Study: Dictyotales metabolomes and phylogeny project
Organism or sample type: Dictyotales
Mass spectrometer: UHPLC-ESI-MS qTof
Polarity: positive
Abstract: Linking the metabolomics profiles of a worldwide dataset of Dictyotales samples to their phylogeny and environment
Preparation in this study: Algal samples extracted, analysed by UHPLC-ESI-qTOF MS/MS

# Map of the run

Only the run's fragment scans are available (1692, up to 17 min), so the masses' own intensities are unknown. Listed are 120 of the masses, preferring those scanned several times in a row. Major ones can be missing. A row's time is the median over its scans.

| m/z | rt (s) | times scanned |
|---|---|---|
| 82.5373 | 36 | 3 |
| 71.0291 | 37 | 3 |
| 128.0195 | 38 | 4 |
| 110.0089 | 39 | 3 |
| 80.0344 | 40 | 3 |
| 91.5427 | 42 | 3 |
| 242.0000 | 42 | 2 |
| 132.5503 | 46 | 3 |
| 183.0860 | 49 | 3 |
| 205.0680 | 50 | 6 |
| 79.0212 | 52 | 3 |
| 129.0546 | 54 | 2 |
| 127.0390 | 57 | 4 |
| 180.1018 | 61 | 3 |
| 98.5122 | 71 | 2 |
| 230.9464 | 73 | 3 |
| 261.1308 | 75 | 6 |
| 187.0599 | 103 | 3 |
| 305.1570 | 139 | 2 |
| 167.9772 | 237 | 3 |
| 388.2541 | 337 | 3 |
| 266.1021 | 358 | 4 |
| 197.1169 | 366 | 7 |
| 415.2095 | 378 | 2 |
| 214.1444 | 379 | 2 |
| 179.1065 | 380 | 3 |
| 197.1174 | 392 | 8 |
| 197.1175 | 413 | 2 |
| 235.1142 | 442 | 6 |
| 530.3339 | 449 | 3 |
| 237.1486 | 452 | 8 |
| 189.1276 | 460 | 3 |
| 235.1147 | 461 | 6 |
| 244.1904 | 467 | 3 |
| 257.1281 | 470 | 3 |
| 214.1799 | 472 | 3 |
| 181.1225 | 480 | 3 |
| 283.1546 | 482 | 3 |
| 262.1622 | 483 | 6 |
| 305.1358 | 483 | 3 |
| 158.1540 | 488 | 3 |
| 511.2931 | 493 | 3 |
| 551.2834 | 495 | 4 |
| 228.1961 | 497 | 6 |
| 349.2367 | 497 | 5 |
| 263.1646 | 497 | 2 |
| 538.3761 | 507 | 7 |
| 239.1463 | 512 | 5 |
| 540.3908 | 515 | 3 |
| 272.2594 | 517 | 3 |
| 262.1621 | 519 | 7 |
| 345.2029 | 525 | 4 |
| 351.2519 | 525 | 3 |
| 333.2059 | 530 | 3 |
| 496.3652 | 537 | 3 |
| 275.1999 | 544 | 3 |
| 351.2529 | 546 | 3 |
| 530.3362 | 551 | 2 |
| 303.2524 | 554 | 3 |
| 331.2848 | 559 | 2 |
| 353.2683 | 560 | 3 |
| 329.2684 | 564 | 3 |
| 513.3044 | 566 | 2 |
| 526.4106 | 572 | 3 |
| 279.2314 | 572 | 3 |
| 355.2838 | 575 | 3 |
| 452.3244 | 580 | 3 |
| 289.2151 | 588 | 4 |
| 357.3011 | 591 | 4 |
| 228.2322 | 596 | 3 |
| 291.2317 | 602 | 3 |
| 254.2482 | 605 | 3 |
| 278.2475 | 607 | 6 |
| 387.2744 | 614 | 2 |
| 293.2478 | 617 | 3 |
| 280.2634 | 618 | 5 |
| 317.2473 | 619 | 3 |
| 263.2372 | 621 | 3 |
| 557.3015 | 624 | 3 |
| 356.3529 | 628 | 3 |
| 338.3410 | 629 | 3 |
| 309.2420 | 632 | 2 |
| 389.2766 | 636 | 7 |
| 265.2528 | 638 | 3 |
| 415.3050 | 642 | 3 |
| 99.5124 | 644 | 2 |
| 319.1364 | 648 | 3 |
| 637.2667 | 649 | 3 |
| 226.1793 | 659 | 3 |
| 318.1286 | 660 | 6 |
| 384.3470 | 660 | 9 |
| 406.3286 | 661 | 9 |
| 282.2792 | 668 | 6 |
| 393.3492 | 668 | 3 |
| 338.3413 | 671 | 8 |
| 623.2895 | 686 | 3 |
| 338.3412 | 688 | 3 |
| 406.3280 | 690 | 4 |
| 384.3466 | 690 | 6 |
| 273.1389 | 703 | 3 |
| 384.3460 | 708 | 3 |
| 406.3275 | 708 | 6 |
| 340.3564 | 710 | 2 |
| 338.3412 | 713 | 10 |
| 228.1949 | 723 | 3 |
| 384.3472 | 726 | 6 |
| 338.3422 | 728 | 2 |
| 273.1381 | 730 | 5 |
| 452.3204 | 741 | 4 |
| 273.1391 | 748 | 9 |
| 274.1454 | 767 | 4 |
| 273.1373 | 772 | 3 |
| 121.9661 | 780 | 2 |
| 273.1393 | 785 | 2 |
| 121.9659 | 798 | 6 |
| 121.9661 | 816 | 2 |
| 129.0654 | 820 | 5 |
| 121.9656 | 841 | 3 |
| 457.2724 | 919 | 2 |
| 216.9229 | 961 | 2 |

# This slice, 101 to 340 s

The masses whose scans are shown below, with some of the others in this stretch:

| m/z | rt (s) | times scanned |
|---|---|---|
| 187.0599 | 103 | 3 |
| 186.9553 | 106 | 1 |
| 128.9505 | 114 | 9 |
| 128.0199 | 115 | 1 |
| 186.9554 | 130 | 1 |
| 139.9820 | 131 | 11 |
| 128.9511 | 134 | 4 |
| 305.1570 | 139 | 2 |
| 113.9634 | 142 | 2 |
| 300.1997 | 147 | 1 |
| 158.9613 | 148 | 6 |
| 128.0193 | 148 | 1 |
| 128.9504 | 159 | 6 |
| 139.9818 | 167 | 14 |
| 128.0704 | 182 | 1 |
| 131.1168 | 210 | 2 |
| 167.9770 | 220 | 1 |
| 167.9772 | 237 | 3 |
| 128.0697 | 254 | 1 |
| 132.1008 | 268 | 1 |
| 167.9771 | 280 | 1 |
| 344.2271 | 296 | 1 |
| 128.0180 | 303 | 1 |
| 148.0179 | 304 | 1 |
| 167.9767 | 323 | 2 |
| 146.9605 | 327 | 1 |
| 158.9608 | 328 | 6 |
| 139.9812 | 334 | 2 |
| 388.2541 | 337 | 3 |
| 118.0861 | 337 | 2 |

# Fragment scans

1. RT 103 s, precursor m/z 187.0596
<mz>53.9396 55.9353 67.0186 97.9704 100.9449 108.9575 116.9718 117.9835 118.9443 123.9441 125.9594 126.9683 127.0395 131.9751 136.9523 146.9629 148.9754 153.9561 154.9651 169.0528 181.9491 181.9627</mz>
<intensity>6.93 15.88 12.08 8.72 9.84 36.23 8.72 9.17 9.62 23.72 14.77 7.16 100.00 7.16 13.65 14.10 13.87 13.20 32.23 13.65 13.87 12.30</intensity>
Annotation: Tentative composition C8H11O5+. Some main peaks are unassigned, so the spectrum may be mixed.

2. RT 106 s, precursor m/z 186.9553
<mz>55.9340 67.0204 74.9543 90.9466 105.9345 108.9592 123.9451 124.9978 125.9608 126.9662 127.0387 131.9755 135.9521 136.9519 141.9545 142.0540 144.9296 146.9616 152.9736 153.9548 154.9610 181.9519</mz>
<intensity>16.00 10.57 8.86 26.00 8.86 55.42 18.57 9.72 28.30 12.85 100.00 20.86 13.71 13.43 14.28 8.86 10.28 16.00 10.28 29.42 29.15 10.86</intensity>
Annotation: Reads as inorganic or metal-containing ion. (p = 0.65)

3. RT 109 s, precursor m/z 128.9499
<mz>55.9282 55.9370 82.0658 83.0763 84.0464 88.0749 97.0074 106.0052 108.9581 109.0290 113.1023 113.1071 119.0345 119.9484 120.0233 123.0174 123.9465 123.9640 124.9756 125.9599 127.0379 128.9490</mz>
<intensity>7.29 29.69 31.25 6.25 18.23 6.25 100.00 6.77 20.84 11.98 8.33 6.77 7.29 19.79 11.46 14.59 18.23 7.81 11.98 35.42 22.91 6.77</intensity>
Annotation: Tentative composition C2H3Cl2O2+. A better scan would help confirm this. Some main peaks are unassigned, so the spectrum may be mixed.

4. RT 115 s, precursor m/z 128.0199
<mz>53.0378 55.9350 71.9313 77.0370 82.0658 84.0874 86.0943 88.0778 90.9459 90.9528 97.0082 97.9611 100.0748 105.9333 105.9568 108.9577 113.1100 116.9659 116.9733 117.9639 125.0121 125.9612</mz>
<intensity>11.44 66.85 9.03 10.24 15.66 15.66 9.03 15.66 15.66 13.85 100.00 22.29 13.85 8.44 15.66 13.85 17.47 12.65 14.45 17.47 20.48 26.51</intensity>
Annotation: No confident match or formula.

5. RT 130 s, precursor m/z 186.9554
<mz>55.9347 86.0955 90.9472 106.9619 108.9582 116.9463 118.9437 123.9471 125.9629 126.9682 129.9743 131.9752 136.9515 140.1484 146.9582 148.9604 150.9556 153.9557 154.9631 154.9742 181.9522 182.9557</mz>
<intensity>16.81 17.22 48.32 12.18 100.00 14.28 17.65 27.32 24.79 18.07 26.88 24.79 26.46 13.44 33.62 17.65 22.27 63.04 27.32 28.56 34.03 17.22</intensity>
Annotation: Reads as inorganic or metal-containing ion. (p = 0.65)

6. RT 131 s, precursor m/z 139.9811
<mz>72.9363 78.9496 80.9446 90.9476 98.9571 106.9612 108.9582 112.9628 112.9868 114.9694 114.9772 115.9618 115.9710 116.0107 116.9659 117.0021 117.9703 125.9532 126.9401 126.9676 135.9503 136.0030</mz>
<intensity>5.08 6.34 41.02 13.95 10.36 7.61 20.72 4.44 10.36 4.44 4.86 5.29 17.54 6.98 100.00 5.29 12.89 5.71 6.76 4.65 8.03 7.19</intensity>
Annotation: Reads as inorganic or metal-containing ion. (p = 0.65)

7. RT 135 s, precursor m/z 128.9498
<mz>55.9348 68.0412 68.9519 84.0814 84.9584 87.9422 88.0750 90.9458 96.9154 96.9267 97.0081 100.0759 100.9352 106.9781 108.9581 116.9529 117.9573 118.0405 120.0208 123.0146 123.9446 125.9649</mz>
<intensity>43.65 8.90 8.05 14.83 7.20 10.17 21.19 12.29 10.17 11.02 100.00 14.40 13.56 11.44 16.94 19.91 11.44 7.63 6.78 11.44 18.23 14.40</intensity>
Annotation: Not annotated.

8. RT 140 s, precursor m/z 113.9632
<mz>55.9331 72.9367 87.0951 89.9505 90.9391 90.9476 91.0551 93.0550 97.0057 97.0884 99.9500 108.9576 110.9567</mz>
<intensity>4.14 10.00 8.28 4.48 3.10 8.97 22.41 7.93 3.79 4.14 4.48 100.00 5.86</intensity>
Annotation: Reads as inorganic or metal-containing ion. (p = 0.80)

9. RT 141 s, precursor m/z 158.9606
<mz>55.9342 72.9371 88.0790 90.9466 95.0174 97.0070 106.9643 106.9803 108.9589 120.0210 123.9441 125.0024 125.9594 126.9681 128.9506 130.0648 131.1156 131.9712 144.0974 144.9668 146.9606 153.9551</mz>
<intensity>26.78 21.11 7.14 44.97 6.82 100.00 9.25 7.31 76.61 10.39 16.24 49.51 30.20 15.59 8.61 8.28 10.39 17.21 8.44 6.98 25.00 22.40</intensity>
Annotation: Reads as inorganic or metal-containing ion. (p = 0.80)

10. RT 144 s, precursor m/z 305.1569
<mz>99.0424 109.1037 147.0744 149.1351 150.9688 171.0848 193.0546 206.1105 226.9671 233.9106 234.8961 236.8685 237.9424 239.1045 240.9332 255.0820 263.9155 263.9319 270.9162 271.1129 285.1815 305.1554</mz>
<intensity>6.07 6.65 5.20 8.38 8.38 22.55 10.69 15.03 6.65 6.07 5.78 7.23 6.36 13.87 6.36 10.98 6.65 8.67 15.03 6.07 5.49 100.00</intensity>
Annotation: Unknown.

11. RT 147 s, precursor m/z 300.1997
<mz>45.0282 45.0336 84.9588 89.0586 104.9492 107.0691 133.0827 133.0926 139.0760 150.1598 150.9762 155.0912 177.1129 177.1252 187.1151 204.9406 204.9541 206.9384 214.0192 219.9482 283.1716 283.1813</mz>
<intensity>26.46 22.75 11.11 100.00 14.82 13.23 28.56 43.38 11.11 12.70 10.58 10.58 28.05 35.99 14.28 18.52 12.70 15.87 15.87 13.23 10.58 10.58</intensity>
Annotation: Fragments with one fitting formula: 139.0760 C8H11O2+, 45.0336 C2H5O+.

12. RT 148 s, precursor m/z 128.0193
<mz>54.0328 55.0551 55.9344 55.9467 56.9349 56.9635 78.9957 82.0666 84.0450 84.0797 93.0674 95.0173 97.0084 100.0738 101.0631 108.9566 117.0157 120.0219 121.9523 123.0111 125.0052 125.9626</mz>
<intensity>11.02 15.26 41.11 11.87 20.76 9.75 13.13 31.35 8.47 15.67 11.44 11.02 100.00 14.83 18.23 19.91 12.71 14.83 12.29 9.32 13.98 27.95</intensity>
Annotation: No annotation.

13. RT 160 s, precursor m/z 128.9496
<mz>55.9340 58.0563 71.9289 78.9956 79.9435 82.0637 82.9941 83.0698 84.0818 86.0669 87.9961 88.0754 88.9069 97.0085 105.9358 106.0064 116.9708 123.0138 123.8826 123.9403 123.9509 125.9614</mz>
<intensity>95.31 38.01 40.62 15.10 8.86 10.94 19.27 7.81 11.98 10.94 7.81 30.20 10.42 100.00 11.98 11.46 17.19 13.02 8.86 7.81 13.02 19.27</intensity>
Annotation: Unassigned.

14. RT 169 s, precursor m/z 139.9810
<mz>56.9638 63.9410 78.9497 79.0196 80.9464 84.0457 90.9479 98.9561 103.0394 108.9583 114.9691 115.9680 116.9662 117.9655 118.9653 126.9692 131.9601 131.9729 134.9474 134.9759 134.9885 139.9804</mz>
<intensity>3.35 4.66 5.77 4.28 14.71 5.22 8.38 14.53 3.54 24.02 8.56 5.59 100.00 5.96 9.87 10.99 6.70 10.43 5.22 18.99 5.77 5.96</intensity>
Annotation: Reads as inorganic or metal-containing ion. (p = 0.65)

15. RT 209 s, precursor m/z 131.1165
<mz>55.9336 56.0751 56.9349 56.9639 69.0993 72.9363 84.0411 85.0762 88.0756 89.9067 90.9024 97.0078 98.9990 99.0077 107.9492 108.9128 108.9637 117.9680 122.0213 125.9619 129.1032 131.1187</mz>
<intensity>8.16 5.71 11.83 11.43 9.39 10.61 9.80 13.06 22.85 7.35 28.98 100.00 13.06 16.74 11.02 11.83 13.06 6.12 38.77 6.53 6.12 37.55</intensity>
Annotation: Fragments with one fitting formula: 88.0756 C4H10NO+, 85.0762 C4H9N2+.

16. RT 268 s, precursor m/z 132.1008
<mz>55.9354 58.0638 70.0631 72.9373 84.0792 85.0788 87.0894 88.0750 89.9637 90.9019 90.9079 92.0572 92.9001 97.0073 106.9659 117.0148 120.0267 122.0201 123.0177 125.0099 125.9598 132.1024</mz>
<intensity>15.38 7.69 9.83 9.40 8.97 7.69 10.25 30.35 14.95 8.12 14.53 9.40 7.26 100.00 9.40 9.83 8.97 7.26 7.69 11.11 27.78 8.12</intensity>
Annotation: Tentative composition C6H14NO2+. A better scan would help confirm this. Some main peaks are unassigned, so the spectrum may be mixed.

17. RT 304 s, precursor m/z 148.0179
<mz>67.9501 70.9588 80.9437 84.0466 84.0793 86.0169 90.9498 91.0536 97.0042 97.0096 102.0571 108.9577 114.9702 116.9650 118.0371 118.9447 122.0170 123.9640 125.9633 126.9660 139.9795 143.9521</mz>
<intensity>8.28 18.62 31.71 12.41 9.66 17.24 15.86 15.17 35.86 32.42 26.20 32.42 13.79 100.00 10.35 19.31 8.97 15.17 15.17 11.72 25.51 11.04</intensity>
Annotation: Tentative composition C11H2N+. Possibly formed in the source. Some main peaks are unassigned, so the spectrum may be mixed.

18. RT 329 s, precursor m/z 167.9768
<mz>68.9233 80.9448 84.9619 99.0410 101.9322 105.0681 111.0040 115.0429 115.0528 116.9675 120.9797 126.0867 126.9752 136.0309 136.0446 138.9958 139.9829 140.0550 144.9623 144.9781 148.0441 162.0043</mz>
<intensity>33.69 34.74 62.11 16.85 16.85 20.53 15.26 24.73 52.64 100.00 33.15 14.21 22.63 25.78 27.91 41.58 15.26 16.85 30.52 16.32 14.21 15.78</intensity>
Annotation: Precursor loses CO to 139.9829.

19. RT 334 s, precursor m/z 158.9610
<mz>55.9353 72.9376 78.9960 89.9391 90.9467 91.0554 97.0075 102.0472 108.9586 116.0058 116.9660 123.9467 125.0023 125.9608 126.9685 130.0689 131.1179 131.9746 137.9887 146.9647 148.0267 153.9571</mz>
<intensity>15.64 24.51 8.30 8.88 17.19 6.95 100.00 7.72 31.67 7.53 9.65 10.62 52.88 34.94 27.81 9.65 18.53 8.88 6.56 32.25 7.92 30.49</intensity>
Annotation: Reads as inorganic or metal-containing ion. (p = 0.80)

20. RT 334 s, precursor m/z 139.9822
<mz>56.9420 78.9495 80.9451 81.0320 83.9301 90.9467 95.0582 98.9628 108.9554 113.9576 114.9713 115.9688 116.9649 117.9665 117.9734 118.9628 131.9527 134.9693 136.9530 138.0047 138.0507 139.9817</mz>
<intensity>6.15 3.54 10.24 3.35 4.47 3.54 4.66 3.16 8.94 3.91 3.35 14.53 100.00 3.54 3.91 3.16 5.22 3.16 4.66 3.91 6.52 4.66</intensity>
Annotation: Reads as inorganic or metal-containing ion. (p = 0.65)

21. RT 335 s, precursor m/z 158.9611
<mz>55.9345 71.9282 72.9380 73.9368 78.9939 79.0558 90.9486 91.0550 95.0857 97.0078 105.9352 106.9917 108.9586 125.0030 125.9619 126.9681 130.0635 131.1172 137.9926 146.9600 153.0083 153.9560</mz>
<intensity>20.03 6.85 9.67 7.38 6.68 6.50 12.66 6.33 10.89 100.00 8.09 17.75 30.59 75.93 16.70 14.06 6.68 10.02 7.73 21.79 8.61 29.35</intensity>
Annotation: Reads as inorganic or metal-containing ion. (p = 0.80)

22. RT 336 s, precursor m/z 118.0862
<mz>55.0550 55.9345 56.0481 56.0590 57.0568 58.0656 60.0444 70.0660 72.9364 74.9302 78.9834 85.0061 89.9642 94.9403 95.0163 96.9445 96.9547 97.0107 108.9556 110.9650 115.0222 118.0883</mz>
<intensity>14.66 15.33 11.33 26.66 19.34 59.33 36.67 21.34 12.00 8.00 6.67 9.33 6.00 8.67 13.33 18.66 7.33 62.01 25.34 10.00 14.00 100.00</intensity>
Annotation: Precursor loses C2H4O2 to 58.0656. Fragments with one fitting formula: 70.0660 C4H8N+, 60.0444 C2H6NO+, 58.0656 C3H8N+, 55.0550 C4H7+. Often a marker: 70.0660 (proline immonium); isomers are possible.

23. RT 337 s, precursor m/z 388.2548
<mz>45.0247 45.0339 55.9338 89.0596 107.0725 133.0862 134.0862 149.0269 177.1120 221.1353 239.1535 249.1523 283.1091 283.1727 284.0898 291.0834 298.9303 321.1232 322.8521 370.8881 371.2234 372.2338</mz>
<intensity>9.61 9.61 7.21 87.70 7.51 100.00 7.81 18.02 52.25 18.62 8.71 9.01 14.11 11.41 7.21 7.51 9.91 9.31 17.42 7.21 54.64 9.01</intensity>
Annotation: [M+NH4]+ of C16H34O9, probably Octaethylene glycol, OCCOCCOCCOCCOCCOCCOCCOCCO. A better scan would help confirm this. (p = 0.78).
Peaks:
  m/z 45.0339 C2H5O+
  m/z 89.0596 C4H9O2+ (piece *CCOCCO)
  m/z 133.0862 C6H13O3+ (piece *CCOCCOCCO)
  m/z 177.1120 C8H17O4+ (piece *CCOCCOCCOCCO)
Chance of each structure for C16H34O9 [M+NH4]+:
  Octaethylene glycol, OCCOCCOCCOCCOCCOCCOCCOCCO (0.78)
  other (0.22)

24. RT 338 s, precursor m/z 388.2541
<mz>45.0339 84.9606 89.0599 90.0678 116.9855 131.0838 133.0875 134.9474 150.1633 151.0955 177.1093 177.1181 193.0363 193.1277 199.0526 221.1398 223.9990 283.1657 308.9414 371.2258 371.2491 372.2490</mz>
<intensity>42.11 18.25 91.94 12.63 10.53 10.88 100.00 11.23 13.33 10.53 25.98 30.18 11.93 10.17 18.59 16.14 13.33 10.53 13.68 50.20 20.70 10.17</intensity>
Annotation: Tentative composition C16H38NO9+.

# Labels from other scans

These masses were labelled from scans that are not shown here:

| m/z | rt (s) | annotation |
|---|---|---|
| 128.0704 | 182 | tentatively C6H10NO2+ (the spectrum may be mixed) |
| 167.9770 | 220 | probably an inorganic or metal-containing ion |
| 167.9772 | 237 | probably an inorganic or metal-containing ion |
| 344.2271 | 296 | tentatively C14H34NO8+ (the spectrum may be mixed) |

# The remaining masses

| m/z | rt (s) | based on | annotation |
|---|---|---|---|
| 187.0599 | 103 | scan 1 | tentatively C8H11O5+ (the spectrum may be mixed) |
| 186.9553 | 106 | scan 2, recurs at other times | probably an inorganic or metal-containing ion (perhaps background, or a peak's tail) |
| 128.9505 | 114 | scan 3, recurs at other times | tentatively C2H3Cl2O2+ (the spectrum may be mixed) (perhaps background, or a peak's tail) |
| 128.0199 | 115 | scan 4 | unlabelled |
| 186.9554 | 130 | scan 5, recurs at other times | probably an inorganic or metal-containing ion (perhaps background, or a peak's tail) |
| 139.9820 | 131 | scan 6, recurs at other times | probably an inorganic or metal-containing ion (perhaps background, or a peak's tail) |
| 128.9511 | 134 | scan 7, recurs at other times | unlabelled (perhaps background, or a peak's tail) |
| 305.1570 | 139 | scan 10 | unlabelled |
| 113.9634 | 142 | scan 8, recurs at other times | probably an inorganic or metal-containing ion (perhaps background, or a peak's tail) |
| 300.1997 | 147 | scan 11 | unlabelled |
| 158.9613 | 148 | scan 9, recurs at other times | probably an inorganic or metal-containing ion (perhaps background, or a peak's tail) |
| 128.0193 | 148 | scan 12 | unlabelled |
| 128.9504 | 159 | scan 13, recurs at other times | unlabelled (perhaps background, or a peak's tail) |
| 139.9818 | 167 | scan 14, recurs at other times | probably an inorganic or metal-containing ion (perhaps background, or a peak's tail) |
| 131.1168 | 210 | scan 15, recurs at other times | unlabelled (perhaps background, or a peak's tail) |
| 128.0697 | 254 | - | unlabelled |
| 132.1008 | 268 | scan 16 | tentatively C6H14NO2+ (the spectrum may be mixed) |
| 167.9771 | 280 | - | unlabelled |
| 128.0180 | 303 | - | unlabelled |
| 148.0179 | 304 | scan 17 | tentatively C11H2N+ (the spectrum may be mixed) |
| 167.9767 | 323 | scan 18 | unlabelled |
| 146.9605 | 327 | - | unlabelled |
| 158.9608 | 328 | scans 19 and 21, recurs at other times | probably an inorganic or metal-containing ion (perhaps background, or a peak's tail) |
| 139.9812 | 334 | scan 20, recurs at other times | probably an inorganic or metal-containing ion (perhaps background, or a peak's tail) |
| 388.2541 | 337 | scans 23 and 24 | likely Octaethylene glycol, C16H34O9 [M+NH4]+, usually a lab contaminant |
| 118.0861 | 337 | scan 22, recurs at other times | unlabelled (perhaps background, or a peak's tail) |